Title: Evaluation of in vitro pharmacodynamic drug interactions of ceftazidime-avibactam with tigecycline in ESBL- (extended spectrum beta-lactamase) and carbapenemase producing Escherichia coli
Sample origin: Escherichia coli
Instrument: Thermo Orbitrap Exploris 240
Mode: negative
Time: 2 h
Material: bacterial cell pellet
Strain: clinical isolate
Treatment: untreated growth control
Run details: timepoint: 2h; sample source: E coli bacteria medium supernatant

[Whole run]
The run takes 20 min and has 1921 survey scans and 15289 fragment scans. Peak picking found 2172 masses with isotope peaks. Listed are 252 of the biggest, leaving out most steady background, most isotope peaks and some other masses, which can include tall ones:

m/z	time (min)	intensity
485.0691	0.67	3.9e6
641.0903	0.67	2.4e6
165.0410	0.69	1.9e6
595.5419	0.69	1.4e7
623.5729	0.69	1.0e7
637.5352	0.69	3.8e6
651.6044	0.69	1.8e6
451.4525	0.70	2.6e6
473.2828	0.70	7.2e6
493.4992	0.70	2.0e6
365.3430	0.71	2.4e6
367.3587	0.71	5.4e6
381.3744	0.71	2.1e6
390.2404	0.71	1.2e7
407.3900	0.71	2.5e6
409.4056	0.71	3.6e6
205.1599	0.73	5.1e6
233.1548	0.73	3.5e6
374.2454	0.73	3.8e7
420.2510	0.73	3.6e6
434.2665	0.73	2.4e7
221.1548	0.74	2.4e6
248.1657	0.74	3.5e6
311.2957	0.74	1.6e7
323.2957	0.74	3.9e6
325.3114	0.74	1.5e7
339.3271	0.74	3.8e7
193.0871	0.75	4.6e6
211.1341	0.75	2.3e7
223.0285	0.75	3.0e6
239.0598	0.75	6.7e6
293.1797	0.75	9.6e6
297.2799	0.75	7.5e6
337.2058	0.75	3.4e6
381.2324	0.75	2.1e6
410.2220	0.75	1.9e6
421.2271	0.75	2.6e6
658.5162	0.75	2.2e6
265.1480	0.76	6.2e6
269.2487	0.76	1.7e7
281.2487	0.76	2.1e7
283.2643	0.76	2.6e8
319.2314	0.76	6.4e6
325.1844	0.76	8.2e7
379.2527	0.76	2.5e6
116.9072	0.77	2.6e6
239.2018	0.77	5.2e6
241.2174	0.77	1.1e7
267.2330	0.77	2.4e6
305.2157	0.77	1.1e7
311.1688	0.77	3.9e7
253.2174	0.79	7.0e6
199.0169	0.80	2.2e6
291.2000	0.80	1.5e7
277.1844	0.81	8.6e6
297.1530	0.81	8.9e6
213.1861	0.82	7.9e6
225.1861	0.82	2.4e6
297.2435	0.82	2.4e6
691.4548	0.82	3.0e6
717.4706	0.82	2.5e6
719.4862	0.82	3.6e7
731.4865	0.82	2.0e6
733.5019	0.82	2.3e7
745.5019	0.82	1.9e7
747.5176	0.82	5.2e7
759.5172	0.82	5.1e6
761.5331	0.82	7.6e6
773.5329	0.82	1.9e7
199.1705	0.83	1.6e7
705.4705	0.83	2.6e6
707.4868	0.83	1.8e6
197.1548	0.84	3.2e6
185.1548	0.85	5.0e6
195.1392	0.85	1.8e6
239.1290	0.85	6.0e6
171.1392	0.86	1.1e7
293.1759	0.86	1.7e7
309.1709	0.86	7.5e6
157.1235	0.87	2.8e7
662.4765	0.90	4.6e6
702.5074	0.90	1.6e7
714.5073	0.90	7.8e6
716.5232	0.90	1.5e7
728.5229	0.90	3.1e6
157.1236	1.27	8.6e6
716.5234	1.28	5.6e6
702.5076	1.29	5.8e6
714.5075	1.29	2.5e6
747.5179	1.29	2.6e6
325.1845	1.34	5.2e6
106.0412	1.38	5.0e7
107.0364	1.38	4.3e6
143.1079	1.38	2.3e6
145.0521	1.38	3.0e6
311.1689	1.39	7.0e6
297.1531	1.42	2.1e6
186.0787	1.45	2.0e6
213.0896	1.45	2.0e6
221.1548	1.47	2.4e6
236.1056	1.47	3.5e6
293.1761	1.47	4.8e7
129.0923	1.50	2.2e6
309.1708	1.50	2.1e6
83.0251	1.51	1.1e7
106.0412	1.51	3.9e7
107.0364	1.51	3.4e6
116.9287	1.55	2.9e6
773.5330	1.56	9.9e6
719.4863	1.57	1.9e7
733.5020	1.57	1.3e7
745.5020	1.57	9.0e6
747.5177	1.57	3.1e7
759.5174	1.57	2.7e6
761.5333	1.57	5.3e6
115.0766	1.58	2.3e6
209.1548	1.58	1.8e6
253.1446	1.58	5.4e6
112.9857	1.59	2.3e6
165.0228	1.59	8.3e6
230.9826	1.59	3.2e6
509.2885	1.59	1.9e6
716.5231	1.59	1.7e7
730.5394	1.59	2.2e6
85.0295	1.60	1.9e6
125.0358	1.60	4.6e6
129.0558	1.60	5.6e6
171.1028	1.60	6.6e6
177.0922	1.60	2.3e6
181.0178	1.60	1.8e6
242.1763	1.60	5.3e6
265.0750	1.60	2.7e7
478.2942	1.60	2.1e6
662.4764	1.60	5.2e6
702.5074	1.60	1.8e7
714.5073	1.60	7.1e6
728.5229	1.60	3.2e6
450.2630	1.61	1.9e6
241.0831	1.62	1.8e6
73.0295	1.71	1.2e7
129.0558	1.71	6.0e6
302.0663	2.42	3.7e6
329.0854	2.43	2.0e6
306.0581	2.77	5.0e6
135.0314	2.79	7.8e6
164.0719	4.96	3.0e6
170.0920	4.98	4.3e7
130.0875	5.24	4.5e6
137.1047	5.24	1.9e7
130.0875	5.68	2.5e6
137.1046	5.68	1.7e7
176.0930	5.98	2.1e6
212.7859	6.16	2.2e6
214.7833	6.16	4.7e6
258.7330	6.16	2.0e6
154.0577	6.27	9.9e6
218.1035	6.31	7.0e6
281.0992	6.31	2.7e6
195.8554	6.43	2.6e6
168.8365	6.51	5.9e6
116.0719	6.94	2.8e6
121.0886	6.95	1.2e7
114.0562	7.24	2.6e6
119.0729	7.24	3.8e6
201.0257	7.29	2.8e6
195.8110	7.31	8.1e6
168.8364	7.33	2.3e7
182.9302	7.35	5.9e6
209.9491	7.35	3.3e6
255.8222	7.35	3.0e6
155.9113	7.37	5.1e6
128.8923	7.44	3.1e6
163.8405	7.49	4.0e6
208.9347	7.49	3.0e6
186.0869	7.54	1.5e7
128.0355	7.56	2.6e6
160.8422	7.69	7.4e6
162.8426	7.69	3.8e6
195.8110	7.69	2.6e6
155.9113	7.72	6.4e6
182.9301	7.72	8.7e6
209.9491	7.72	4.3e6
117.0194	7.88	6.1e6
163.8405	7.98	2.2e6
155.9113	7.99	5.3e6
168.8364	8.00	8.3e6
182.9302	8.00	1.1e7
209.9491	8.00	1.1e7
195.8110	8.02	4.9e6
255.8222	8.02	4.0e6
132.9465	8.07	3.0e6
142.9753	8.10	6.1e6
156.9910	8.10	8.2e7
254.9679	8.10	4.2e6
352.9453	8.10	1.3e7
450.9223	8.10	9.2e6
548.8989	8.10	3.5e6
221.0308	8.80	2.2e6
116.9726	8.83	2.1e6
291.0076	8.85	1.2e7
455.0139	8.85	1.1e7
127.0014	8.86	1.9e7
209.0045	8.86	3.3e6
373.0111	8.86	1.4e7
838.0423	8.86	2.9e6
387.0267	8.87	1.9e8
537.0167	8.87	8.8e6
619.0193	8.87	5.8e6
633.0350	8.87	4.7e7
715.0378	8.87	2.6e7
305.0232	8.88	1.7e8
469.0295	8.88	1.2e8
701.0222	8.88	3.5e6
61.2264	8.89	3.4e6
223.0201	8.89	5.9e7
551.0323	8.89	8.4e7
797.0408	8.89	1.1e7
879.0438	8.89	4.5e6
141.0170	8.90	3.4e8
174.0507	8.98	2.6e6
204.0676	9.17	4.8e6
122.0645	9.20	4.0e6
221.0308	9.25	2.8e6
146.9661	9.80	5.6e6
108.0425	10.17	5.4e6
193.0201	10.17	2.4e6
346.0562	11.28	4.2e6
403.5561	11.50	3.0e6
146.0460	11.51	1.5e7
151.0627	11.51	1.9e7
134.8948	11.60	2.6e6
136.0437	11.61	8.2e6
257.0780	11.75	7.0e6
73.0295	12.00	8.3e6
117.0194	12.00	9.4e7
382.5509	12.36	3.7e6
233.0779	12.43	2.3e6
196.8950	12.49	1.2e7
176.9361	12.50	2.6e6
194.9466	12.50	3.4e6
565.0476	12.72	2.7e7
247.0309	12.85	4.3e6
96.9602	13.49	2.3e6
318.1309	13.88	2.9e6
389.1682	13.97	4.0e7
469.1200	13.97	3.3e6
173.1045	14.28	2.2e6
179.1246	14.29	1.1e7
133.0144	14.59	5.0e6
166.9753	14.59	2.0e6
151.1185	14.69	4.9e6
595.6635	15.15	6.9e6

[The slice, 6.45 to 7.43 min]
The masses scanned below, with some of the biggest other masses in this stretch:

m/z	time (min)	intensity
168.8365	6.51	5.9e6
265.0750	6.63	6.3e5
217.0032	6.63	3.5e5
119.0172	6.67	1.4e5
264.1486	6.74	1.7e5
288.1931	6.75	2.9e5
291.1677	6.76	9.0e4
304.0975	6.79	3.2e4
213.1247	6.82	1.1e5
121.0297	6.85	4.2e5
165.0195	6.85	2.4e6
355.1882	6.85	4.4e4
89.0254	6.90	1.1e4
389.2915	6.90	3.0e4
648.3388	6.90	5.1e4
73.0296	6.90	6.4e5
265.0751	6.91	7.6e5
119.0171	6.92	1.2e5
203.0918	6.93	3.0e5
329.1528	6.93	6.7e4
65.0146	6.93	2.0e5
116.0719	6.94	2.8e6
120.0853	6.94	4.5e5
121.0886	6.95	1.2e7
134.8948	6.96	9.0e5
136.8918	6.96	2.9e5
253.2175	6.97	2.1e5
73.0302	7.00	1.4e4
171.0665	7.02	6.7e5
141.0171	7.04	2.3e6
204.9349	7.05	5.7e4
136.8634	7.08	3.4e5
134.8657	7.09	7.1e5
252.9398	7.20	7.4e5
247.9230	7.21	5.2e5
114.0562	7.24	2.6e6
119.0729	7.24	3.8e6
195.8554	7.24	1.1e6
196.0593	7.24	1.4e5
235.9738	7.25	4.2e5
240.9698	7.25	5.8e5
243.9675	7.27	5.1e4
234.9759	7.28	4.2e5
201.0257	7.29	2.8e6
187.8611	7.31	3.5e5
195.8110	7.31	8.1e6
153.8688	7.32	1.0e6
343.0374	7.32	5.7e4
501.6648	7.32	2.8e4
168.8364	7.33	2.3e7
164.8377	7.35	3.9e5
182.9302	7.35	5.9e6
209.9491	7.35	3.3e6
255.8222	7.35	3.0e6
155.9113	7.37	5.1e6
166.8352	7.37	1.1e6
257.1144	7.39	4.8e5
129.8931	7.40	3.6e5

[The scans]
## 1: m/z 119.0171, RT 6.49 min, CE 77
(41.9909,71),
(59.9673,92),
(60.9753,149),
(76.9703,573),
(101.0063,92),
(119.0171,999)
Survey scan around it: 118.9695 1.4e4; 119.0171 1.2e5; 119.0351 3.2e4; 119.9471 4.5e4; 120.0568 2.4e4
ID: Best ion formula, uncertain: C4H7O2S-. Estimated probability 0.51. Likely class: Sulfonyls.
Peak formulas, by exact mass: 119.0171 precursor; 101.0063 C4H5OS-; 76.9703 CHO2S-; 60.9753 CHOS-

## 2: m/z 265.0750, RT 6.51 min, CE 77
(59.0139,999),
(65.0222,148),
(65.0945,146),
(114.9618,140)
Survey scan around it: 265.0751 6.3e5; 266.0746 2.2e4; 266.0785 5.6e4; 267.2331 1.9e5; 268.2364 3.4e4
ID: Ion C10H17O6S-, likely [M-H]- of C10H18O6S; structure open. A better scan would help confirm this. Estimated probability 0.73.
Peak formulas, by exact mass: 59.0139 C2H3O2-

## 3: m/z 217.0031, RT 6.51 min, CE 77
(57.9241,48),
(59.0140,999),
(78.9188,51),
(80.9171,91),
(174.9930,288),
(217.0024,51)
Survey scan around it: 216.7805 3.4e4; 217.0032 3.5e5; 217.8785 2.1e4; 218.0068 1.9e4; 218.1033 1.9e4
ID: Formula candidates: C4H11O6P2-, score 0.21. Precursor loses C2H2O to 174.9930.

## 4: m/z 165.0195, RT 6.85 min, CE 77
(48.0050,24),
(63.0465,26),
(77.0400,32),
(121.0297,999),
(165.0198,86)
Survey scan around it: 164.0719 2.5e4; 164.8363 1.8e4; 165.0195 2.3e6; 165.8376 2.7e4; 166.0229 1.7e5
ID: Ion C8H5O4-, likely [M-H]- of C8H6O4; structure open. Estimated probability 0.99.
Peak formulas, by exact mass: 165.0198 precursor; 121.0297 C7H5O2-
Possible structures for C8H6O4 [M-H]- (probability): 41% Terephthalic acid, O=C(O)c1ccc(C(=O)O)cc1; 59% something else

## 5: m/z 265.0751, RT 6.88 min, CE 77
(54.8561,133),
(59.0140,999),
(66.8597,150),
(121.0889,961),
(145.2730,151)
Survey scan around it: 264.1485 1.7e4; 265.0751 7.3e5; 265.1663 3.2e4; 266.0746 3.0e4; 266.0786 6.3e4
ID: The ion is C10H17O6S-. A better scan would help confirm this. Much of the strong signal is not assigned to this ion.

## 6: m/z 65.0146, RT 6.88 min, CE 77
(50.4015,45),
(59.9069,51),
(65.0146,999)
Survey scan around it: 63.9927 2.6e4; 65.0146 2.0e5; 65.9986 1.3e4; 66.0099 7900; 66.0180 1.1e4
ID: Best ion formula, uncertain: C3HN2-. A better scan would help confirm this.

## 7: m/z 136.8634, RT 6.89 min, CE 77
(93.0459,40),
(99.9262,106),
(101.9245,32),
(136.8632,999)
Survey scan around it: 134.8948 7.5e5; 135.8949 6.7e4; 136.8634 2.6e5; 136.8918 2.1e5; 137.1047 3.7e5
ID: Likely inorganic or metal-containing ion. A better scan would help confirm this. Estimated probability 0.77. The spectrum may be mixed.

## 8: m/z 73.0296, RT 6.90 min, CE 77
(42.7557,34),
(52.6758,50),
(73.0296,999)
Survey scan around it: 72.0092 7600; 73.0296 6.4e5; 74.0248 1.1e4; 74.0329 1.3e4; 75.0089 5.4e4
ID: The ion is C3H5O2-. A better scan would help confirm this.

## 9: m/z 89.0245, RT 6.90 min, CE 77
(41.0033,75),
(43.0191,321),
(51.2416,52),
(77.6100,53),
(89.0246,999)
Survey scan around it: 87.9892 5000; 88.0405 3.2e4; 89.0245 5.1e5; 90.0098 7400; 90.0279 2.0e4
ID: The ion is C3H5O3-. Estimated probability 1.00.
Peak formulas, by exact mass: 89.0246 precursor; 43.0191 C2H3O-; 41.0033 C2HO-

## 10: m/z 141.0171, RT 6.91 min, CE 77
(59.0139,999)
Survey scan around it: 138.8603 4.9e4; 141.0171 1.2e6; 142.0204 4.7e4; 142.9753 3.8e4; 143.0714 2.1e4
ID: Best ion formula, uncertain: C4H6NaO4-. This ion alone may not settle the call. Estimated probability 0.78.
Peak formulas, by exact mass: 59.0139 C2H3O2-

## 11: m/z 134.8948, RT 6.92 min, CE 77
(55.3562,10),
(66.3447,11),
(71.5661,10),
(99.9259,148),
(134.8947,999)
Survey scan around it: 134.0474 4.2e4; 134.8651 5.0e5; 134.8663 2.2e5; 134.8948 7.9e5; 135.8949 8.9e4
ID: Likely inorganic or metal-containing ion. A better scan would help confirm this. Estimated probability 0.78.

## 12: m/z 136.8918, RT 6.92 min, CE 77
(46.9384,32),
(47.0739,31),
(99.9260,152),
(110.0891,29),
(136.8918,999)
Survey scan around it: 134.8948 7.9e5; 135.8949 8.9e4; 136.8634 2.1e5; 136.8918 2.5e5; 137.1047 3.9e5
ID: Likely inorganic or metal-containing ion. Estimated probability 0.65. The spectrum may be mixed.

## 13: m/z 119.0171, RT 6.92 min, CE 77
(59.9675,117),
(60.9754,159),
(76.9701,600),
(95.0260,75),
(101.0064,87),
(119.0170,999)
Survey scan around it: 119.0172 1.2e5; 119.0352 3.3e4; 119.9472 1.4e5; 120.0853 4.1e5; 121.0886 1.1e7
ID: Best ion formula, uncertain: C4H7O2S-. Estimated probability 0.51.
Peak formulas, by exact mass: 119.0170 precursor; 101.0064 C4H5OS-; 76.9701 CHO2S-; 60.9754 CHOS-

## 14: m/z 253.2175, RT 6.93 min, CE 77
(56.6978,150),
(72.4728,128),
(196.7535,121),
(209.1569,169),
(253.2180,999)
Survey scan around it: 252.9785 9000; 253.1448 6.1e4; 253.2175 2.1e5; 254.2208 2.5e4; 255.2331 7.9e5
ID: The ion is C16H29O2-. A better scan would help confirm this.

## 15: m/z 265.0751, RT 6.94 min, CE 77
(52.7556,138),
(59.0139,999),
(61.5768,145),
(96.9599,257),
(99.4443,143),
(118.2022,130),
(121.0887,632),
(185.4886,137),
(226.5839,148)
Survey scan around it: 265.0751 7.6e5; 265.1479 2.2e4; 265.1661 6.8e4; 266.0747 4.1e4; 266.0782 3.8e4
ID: The ion is C10H17O6S-. A better scan would help confirm this. Much of the strong signal is not assigned to this ion.

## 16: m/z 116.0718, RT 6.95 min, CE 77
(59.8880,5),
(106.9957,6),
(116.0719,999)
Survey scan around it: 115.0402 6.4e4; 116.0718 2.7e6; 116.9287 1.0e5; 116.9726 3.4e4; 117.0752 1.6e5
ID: The ion is C5H10NO2-. A better scan would help confirm this.

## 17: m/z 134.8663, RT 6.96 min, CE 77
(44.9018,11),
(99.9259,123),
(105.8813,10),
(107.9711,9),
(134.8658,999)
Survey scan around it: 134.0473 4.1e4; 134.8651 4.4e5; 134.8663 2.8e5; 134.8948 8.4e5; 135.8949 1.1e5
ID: Likely inorganic or metal-containing ion. Estimated probability 0.65. The spectrum may be mixed.

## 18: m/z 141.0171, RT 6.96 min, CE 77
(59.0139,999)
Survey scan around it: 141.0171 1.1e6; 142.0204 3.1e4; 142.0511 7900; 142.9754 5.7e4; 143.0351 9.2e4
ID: Best ion formula, uncertain: C4H6NaO4-. This ion alone may not settle the call. Estimated probability 0.82.
Peak formulas, by exact mass: 59.0139 C2H3O2-

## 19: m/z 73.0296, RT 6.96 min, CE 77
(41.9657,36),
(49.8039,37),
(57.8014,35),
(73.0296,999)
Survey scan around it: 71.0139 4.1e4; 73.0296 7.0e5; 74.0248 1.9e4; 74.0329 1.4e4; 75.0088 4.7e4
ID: Best ion formula, uncertain: C3H5O2-. A better scan would help confirm this.

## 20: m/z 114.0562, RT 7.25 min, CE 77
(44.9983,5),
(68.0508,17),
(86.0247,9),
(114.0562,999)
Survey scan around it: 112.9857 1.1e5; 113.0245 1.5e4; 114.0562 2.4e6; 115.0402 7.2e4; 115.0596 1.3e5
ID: The ion is C5H8NO2-. Estimated probability 1.00.
Peak formulas, by exact mass: 114.0562 precursor; 86.0247 C3H4NO2-; 68.0508 C4H6N-; 44.9983 CHO2-

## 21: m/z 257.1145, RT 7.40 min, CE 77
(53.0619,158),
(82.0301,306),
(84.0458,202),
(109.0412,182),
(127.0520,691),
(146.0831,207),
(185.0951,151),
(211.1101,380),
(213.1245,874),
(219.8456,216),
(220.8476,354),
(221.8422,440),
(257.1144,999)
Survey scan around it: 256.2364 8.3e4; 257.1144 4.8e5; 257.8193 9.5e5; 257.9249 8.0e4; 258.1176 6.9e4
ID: The ion is C11H17N2O5-. Estimated probability 1.00.
Peak formulas, by exact mass: 257.1144 precursor; 213.1245 C10H17N2O3-; 146.0831 C6H12NO3-; 127.0520 C5H7N2O2-; 109.0412 C5H5N2O-; 84.0458 C4H6NO-; 82.0301 C4H4NO-

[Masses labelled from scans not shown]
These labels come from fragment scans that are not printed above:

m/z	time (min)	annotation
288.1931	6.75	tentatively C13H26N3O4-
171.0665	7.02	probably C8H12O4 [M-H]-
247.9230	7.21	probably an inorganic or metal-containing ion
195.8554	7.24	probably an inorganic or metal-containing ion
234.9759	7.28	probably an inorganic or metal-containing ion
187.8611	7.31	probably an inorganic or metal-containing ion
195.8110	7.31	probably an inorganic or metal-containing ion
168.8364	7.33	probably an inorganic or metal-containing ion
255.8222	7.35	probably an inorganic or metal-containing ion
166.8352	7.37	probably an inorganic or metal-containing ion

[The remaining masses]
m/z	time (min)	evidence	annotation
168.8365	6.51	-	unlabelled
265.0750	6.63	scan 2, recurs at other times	probably C10H18O6S [M-H]- (perhaps background, or a peak's tail)
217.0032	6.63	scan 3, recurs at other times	unlabelled (perhaps background, or a peak's tail)
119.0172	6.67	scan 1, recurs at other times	tentatively C4H7O2S- (perhaps background, or a peak's tail)
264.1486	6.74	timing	probably [M+Cl]- of the molecule that gives 288.1931 (tentatively C11H23N3O2)
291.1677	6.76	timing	probably [M+NO3]- of the molecule that gives 288.1931 (tentatively C11H23N3O2)
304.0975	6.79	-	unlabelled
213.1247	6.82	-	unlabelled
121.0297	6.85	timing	probably an in-source fragment of the molecule that gives 165.0195 (C8H6O4)
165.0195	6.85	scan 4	probably C8H6O4 [M-H]-
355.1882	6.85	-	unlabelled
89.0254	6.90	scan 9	C3H5O3-
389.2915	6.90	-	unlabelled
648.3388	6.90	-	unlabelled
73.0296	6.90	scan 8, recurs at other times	probably C3H5O2- (perhaps background, or a peak's tail)
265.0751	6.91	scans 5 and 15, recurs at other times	probably C10H17O6S- (the spectrum may be mixed) (perhaps background, or a peak's tail)
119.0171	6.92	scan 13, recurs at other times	tentatively C4H7O2S- (perhaps background, or a peak's tail)
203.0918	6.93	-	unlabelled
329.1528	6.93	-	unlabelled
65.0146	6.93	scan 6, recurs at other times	tentatively C3HN2- (perhaps background, or a peak's tail)
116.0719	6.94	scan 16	probably C5H10NO2-
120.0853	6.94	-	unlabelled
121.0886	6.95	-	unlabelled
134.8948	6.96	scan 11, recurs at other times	probably an inorganic or metal-containing ion (perhaps background, or a peak's tail)
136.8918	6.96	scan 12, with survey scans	probably an isotope peak of 134.8948
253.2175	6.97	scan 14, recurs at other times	probably C16H29O2- (perhaps background, or a peak's tail)
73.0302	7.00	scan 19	tentatively C3H5O2-
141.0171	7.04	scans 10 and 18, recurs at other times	tentatively C4H6NaO4- (perhaps background, or a peak's tail)
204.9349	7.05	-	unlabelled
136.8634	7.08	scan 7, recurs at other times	probably an inorganic or metal-containing ion (perhaps background, or a peak's tail)
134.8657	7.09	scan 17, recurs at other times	probably an inorganic or metal-containing ion (perhaps background, or a peak's tail)
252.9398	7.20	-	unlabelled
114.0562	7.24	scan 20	C5H8NO2-
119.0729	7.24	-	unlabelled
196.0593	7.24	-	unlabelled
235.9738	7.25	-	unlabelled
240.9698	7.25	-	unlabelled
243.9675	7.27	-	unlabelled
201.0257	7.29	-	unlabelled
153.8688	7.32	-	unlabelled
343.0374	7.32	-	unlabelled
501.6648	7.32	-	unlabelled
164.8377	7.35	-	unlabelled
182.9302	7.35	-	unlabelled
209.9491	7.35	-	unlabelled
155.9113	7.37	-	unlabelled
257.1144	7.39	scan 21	C11H17N2O5-
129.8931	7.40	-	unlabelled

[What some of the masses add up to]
- At 6.75 min, 3 masses probably come from one molecule, C11H23N3O2: 288.1931 [M+CH3COO]-, 264.1486 [M+Cl]- and 291.1677 [M+NO3]-.
- At 6.85 min, 2 masses probably come from one molecule, C8H6O4: 165.0195 [M-H]- and 121.0297 fragment.